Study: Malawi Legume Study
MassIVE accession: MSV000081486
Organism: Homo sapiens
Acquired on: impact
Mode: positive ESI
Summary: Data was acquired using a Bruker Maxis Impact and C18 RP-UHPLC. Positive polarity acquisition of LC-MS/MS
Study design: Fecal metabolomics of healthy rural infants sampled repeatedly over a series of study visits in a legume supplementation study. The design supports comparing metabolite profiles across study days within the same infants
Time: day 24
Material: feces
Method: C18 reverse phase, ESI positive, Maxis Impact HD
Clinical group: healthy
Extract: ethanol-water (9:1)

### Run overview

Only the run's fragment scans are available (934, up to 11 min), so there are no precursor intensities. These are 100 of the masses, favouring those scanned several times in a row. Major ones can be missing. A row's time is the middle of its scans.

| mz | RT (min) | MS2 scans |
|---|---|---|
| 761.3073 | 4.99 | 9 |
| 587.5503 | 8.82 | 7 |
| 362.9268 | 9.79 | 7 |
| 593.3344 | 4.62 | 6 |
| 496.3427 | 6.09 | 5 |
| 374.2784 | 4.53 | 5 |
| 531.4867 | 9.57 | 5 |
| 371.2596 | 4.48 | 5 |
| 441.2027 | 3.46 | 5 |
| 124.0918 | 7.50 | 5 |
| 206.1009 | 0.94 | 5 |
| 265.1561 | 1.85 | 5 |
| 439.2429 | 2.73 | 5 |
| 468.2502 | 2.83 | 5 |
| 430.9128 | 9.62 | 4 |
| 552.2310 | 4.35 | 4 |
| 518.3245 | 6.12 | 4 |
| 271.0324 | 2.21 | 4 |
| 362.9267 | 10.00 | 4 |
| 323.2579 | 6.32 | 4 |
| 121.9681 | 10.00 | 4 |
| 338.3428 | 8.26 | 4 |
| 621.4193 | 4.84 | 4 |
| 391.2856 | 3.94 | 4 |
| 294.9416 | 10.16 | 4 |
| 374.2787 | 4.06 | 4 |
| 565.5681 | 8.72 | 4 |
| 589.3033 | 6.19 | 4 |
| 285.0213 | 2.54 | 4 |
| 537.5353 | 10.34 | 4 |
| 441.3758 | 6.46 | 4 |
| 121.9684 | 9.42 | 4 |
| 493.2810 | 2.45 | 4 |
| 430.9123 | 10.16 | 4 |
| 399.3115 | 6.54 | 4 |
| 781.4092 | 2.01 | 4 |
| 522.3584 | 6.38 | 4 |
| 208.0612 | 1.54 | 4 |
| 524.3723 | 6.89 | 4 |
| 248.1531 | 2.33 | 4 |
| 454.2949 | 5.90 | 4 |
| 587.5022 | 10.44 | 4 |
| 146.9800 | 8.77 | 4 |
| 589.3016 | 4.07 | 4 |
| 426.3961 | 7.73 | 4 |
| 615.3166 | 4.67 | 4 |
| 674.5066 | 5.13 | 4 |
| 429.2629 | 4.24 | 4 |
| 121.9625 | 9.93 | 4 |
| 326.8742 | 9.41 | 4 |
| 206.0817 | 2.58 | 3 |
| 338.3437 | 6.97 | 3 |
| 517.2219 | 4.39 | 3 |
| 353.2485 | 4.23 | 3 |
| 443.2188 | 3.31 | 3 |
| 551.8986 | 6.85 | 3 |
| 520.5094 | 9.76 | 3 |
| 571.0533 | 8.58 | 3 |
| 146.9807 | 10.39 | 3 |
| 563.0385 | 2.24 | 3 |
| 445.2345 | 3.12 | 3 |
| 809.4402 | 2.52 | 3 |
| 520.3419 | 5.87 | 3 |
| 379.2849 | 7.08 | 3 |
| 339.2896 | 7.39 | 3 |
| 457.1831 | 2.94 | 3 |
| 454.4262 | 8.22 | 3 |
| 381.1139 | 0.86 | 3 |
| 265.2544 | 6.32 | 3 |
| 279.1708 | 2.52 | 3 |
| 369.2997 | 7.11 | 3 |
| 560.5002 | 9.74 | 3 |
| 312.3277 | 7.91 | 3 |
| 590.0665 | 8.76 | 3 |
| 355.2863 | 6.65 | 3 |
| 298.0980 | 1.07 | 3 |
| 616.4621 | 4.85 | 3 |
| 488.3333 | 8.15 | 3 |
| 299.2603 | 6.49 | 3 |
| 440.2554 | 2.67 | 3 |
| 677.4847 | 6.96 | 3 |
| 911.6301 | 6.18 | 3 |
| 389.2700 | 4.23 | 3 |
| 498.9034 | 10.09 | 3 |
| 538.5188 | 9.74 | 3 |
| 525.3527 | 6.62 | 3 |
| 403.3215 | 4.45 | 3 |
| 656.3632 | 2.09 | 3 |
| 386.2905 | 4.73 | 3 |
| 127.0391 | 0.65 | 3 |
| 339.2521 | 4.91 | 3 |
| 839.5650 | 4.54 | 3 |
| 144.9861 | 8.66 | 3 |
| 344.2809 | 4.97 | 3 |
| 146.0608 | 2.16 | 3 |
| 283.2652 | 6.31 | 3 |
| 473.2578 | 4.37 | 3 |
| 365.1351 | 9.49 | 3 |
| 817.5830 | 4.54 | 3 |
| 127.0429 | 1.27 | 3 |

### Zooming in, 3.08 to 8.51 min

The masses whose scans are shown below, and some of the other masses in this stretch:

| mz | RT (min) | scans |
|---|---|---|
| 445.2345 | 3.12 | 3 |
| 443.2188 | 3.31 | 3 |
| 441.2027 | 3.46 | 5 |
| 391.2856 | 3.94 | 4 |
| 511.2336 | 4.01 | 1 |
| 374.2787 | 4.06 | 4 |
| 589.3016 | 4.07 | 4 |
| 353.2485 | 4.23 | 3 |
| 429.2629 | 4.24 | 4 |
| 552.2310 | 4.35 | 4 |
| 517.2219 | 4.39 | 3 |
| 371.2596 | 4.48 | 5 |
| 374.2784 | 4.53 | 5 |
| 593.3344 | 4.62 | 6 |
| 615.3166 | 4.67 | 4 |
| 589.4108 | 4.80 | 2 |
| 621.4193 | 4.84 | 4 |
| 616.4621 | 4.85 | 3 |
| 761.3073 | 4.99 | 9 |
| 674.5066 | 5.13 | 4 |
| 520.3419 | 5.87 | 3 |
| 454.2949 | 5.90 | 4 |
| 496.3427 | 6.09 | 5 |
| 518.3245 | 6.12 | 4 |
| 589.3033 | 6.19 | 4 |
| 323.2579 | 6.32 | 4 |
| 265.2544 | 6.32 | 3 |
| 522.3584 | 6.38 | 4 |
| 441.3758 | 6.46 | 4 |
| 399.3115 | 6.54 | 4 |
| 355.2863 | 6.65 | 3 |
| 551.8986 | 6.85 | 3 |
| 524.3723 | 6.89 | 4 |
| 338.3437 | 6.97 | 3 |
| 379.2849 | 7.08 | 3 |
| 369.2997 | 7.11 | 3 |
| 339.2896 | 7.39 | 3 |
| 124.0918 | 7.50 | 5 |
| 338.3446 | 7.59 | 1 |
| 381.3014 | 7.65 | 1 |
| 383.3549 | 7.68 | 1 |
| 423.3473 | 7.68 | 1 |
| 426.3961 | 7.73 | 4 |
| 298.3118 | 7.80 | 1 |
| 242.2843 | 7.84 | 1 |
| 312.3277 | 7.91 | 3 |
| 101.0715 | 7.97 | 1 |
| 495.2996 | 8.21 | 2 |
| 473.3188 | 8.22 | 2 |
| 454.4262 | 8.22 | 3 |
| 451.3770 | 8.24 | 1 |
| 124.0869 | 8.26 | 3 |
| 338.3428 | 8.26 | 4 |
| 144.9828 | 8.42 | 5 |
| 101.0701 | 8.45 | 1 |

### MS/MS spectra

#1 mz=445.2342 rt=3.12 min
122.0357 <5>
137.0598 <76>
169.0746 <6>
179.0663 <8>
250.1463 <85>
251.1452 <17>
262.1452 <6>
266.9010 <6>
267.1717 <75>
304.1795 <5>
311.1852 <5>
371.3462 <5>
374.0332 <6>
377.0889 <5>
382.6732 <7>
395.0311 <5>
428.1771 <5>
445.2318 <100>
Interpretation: C24H33N2O6+; most likely C24H32N2O6 as [M+H]+. No structure assigned. Likely class: Phenols.
Peaks:
  445.2318 = precursor
  311.1852 = C17H27O5+
  267.1717 = C14H23N2O3+
  262.1452 = C15H20NO3+
  251.1452 = C18H19O+
  179.0663 = C5H11N2O5+
  137.0598 = C8H9O2+
Chance of each structure for C24H32N2O6 [M+H]+:
  53% JBIR-94, COc1cc(CCC(=O)NCCCCNC(=O)CCc2ccc(O)c(OC)c2)ccc1O
  47% something else

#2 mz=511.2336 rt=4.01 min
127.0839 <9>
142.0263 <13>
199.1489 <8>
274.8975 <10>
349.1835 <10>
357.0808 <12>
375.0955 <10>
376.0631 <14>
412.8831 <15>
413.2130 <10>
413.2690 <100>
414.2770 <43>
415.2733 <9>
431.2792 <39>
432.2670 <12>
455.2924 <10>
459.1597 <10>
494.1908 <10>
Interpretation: Ion formula C24H40NaO8S+; adduct and structure open.
Peaks:
  431.2792 = C24H40NaO5+
  413.2690 = C24H38NaO4+
  199.1489 = C15H19+

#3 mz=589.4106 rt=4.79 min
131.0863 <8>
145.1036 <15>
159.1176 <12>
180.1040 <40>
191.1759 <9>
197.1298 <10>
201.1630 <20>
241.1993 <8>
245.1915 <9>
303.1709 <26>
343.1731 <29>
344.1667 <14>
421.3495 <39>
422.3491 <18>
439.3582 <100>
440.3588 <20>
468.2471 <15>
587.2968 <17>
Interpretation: Ion formula C35H57O7+; adduct and structure open.
Peaks:
  439.3582 = C30H47O2+
  343.1731 = C17H27O7+
  245.1915 = C17H25O+
  201.1630 = C15H21+
  159.1176 = C12H15+
  131.0863 = C10H11+

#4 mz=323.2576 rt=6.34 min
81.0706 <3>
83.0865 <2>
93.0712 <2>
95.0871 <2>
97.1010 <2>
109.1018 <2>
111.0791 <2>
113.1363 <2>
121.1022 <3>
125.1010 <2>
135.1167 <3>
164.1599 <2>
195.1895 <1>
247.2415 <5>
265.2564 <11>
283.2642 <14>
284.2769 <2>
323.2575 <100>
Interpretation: Ion formula C20H35O3+; adduct and structure open.
Peaks:
  323.2575 = precursor
  247.2415 = C18H31+
  135.1167 = C10H15+
  121.1022 = C9H13+
  109.1018 = C8H13+
  97.1010 = C7H13+
  93.0712 = C7H9+
  83.0865 = C6H11+
  81.0706 = C6H9+
Chance of each structure for C20H34O3 [M+H]+:
  21% oxiren-2-yl (Z)-octadec-9-enoate, CCCCCCCCC=CCCCCCCCC(=O)OC1=CO1
  79% something else

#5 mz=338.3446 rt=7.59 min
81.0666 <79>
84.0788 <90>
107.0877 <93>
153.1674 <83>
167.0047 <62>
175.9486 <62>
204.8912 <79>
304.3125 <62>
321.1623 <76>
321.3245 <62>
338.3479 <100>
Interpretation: Ion formula probably C22H44NO+. A better scan would help confirm this.

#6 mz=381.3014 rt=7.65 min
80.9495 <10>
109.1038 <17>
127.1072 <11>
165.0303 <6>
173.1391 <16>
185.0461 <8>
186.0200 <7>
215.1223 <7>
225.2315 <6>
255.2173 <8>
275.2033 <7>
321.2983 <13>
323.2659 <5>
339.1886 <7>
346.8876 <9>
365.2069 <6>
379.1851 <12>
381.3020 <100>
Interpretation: Ion formula probably C23H41O4+. A better scan would help confirm this.

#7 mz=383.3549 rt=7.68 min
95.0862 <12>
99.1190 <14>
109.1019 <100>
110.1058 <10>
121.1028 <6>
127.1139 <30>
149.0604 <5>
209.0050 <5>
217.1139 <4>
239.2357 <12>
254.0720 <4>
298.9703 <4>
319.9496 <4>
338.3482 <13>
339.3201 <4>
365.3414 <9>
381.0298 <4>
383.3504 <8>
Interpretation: Ion formula probably C24H47O3+. A better scan would help confirm this.
Peaks:
  383.3504 = precursor
  365.3414 = C24H45O2+
  239.2357 = C16H31O+
  109.1019 = C8H13+
  95.0862 = C7H11+

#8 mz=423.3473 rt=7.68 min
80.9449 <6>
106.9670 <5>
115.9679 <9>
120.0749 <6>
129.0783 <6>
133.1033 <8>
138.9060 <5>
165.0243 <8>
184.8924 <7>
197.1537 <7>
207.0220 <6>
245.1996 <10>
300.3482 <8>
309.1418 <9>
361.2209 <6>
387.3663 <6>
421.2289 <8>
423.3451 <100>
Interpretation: Ion formula probably C24H48NaO4+. This ion alone may not settle the call.

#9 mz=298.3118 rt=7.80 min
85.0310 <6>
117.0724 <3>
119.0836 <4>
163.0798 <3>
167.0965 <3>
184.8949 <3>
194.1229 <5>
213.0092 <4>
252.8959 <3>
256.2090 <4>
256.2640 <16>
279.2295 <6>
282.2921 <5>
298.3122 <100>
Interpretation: Ion formula probably C19H40NO+.

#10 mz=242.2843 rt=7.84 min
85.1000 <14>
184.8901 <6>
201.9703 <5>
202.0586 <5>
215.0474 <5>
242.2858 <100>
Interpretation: Ion formula C16H36N+; adduct and structure open.

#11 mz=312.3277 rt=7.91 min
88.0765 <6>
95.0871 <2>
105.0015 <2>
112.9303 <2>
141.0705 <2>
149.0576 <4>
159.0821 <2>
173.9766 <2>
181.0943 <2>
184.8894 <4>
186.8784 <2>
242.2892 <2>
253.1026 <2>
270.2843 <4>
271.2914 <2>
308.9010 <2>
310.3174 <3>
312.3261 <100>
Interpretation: Ion formula probably C20H42NO+. A better scan would help confirm this.

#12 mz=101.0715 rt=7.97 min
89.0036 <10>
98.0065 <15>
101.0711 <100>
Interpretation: Ion formula C4H9N2O+; adduct and structure open. A better scan would help confirm this.

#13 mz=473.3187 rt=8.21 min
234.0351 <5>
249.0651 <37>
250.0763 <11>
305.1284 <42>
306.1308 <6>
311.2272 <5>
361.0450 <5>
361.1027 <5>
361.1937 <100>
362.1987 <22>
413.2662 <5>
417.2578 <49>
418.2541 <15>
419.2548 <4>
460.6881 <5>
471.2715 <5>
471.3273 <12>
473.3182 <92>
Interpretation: C29H46O3P+; most likely C29H45O3P as [M+H]+. No structure assigned. Likely class: Benzene and substituted derivatives.
Peaks:
  473.3182 = precursor
  417.2578 = C25H38O3P+
  361.1937 = C21H30O3P+
  305.1284 = C17H22O3P+
Chance of each structure for C29H45O3P [M+H]+:
  25% CC(C)(C)c1ccc(OP(C)(=O)Oc2ccc(C(C)(C)C)cc2C(C)(C)C)c(C(C)(C)C)c1
  14% bis(2,4-ditert-butylphenyl) methyl phosphite, COP(Oc1ccc(C(C)(C)C)cc1C(C)(C)C)Oc1ccc(C(C)(C)C)cc1C(C)(C)C
  11% Cc1cc(C(C)(C)C)c(OP(O)Oc2ccc(C(C)(C)C)cc2C(C)(C)C)c(C(C)(C)C)c1
  50% something else

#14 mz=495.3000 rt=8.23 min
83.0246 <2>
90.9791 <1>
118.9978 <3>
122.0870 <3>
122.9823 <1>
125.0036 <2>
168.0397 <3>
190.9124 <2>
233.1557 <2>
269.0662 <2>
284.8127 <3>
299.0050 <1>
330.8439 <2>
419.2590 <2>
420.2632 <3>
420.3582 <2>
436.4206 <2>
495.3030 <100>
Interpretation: Comes out with scan 13, and the two masses fit one molecule, C29H45O3P, as [M+H]+ there and [M+Na]+ here. The ion is then C29H45NaO3P+.

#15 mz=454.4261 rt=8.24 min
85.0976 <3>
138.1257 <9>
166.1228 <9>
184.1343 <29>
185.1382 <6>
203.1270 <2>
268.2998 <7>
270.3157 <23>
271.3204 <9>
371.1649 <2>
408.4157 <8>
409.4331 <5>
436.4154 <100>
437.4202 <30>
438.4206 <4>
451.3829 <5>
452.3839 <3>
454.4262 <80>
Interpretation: Tentatively 10-(octadecylamino)-10-oxodecanoic acid, CCCCCCCCCCCCCCCCCCNC(=O)CCCCCCCCC(=O)O or a related isomer (C28H55NO3, [M+H]+). Likely class: Fatty Acyls.
Peaks:
  454.4262 = precursor
  436.4154 = C28H54NO2+
  270.3157 = C18H40N+
  268.2998 = C18H38N+
  184.1343 = C10H18NO2+
  166.1228 = C10H16NO+

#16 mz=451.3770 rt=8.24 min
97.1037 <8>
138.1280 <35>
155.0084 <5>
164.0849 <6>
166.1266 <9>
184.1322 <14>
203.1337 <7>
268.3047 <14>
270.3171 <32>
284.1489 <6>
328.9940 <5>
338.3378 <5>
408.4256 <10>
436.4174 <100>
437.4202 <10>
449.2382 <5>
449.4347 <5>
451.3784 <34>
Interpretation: Ion formula C26H52NaO4+; adduct and structure open. This ion alone may not settle the call. Some main peaks are unassigned, so the spectrum may be mixed.

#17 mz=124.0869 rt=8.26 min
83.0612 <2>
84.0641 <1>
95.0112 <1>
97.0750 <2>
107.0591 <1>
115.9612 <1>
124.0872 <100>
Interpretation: Ion formula C6H10N3+; adduct and structure open.

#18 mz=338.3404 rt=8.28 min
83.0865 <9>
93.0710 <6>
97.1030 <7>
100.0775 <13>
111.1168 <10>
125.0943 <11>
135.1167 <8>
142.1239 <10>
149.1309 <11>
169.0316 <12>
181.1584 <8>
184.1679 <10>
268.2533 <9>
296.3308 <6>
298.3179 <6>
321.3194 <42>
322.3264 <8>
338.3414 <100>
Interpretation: Ion formula probably C22H44NO+.

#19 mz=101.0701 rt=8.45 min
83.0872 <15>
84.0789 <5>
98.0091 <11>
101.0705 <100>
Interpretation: Ion formula probably C4H9N2O+. A better scan would help confirm this.

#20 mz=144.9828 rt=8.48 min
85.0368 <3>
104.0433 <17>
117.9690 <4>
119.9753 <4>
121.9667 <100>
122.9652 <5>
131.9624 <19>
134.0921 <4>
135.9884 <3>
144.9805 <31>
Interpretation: Ion formula probably C5H2N2NaS+. A better scan would help confirm this. Some main peaks are unassigned, so the spectrum may be mixed.

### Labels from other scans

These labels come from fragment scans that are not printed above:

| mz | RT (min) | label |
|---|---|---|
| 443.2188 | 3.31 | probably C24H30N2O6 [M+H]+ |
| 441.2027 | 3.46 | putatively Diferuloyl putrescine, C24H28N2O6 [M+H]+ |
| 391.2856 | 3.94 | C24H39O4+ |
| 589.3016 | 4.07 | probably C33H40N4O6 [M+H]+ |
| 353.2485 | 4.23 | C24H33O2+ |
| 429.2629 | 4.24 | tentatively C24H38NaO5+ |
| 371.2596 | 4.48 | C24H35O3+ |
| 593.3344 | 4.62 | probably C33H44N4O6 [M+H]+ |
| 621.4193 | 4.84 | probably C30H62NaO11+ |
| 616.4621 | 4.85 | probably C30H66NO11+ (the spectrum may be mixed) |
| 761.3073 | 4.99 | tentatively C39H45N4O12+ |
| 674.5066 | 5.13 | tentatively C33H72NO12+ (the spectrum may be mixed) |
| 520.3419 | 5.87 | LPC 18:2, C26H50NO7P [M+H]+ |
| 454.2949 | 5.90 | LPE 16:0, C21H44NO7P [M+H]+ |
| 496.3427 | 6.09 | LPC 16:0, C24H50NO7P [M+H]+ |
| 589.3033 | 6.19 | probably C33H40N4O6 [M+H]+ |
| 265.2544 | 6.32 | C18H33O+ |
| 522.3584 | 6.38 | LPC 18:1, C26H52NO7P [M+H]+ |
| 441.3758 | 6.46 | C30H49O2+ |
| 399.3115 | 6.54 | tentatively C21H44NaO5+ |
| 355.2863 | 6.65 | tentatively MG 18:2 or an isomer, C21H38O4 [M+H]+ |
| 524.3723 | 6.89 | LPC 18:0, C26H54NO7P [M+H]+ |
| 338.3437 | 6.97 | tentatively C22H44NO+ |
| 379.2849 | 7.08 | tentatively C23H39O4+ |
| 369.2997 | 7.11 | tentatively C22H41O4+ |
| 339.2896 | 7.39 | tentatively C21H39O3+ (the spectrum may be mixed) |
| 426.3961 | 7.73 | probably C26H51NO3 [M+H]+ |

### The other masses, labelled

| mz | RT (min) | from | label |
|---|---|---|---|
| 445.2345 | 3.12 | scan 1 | probably C24H32N2O6 [M+H]+ |
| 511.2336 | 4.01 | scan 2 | C24H40NaO8S+ |
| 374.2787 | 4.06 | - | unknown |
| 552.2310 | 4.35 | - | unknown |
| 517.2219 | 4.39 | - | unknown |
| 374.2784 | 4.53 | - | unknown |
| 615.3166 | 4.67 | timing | probably [M+Na]+ of the molecule that gives 593.3344 (C33H44N4O6) |
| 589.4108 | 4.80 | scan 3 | C35H57O7+ |
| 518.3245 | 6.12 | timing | probably [M+Na]+ of the molecule that gives 496.3427 (LPC 16:0) |
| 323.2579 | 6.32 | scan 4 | C20H35O3+ |
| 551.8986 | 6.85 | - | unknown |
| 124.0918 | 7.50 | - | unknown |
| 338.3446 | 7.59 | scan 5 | tentatively C22H44NO+ |
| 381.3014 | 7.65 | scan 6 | tentatively C23H41O4+ |
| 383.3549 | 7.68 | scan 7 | tentatively C24H47O3+ |
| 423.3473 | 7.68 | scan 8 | tentatively C24H48NaO4+ |
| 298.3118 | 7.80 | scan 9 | tentatively C19H40NO+ |
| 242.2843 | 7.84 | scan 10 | probably C16H36N+ |
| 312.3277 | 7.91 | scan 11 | tentatively C20H42NO+ |
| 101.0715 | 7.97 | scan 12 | probably C4H9N2O+ |
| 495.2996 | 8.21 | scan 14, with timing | probably [M+Na]+ of the molecule that gives 473.3188 (C29H45O3P) |
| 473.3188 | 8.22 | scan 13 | probably C29H45O3P [M+H]+ |
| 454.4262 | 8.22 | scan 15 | tentatively 10-(octadecylamino)-10-oxodecanoic acid or an isomer, C28H55NO3 [M+H]+, usually a lab contaminant |
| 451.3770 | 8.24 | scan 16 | probably C26H52NaO4+ (the spectrum may be mixed) |
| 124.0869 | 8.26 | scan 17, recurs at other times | probably C6H10N3+ (perhaps background, or a peak's tail) |
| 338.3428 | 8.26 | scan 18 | tentatively C22H44NO+ |
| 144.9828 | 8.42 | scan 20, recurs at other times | tentatively C5H2N2NaS+ (the spectrum may be mixed) (perhaps background, or a peak's tail) |
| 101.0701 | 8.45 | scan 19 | tentatively C4H9N2O+ |

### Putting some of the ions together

- At 4.62 min, 2 masses probably come from one molecule, C33H44N4O6: 593.3344 [M+H]+ and 615.3166 [M+Na]+.
- At 6.09 min, 2 masses probably come from one molecule, LPC 16:0 (C24H50NO7P): 496.3427 [M+H]+ and 518.3245 [M+Na]+.
- At 8.22 min, 2 masses probably come from one molecule, C29H45O3P: 473.3188 [M+H]+ and 495.2996 [M+Na]+.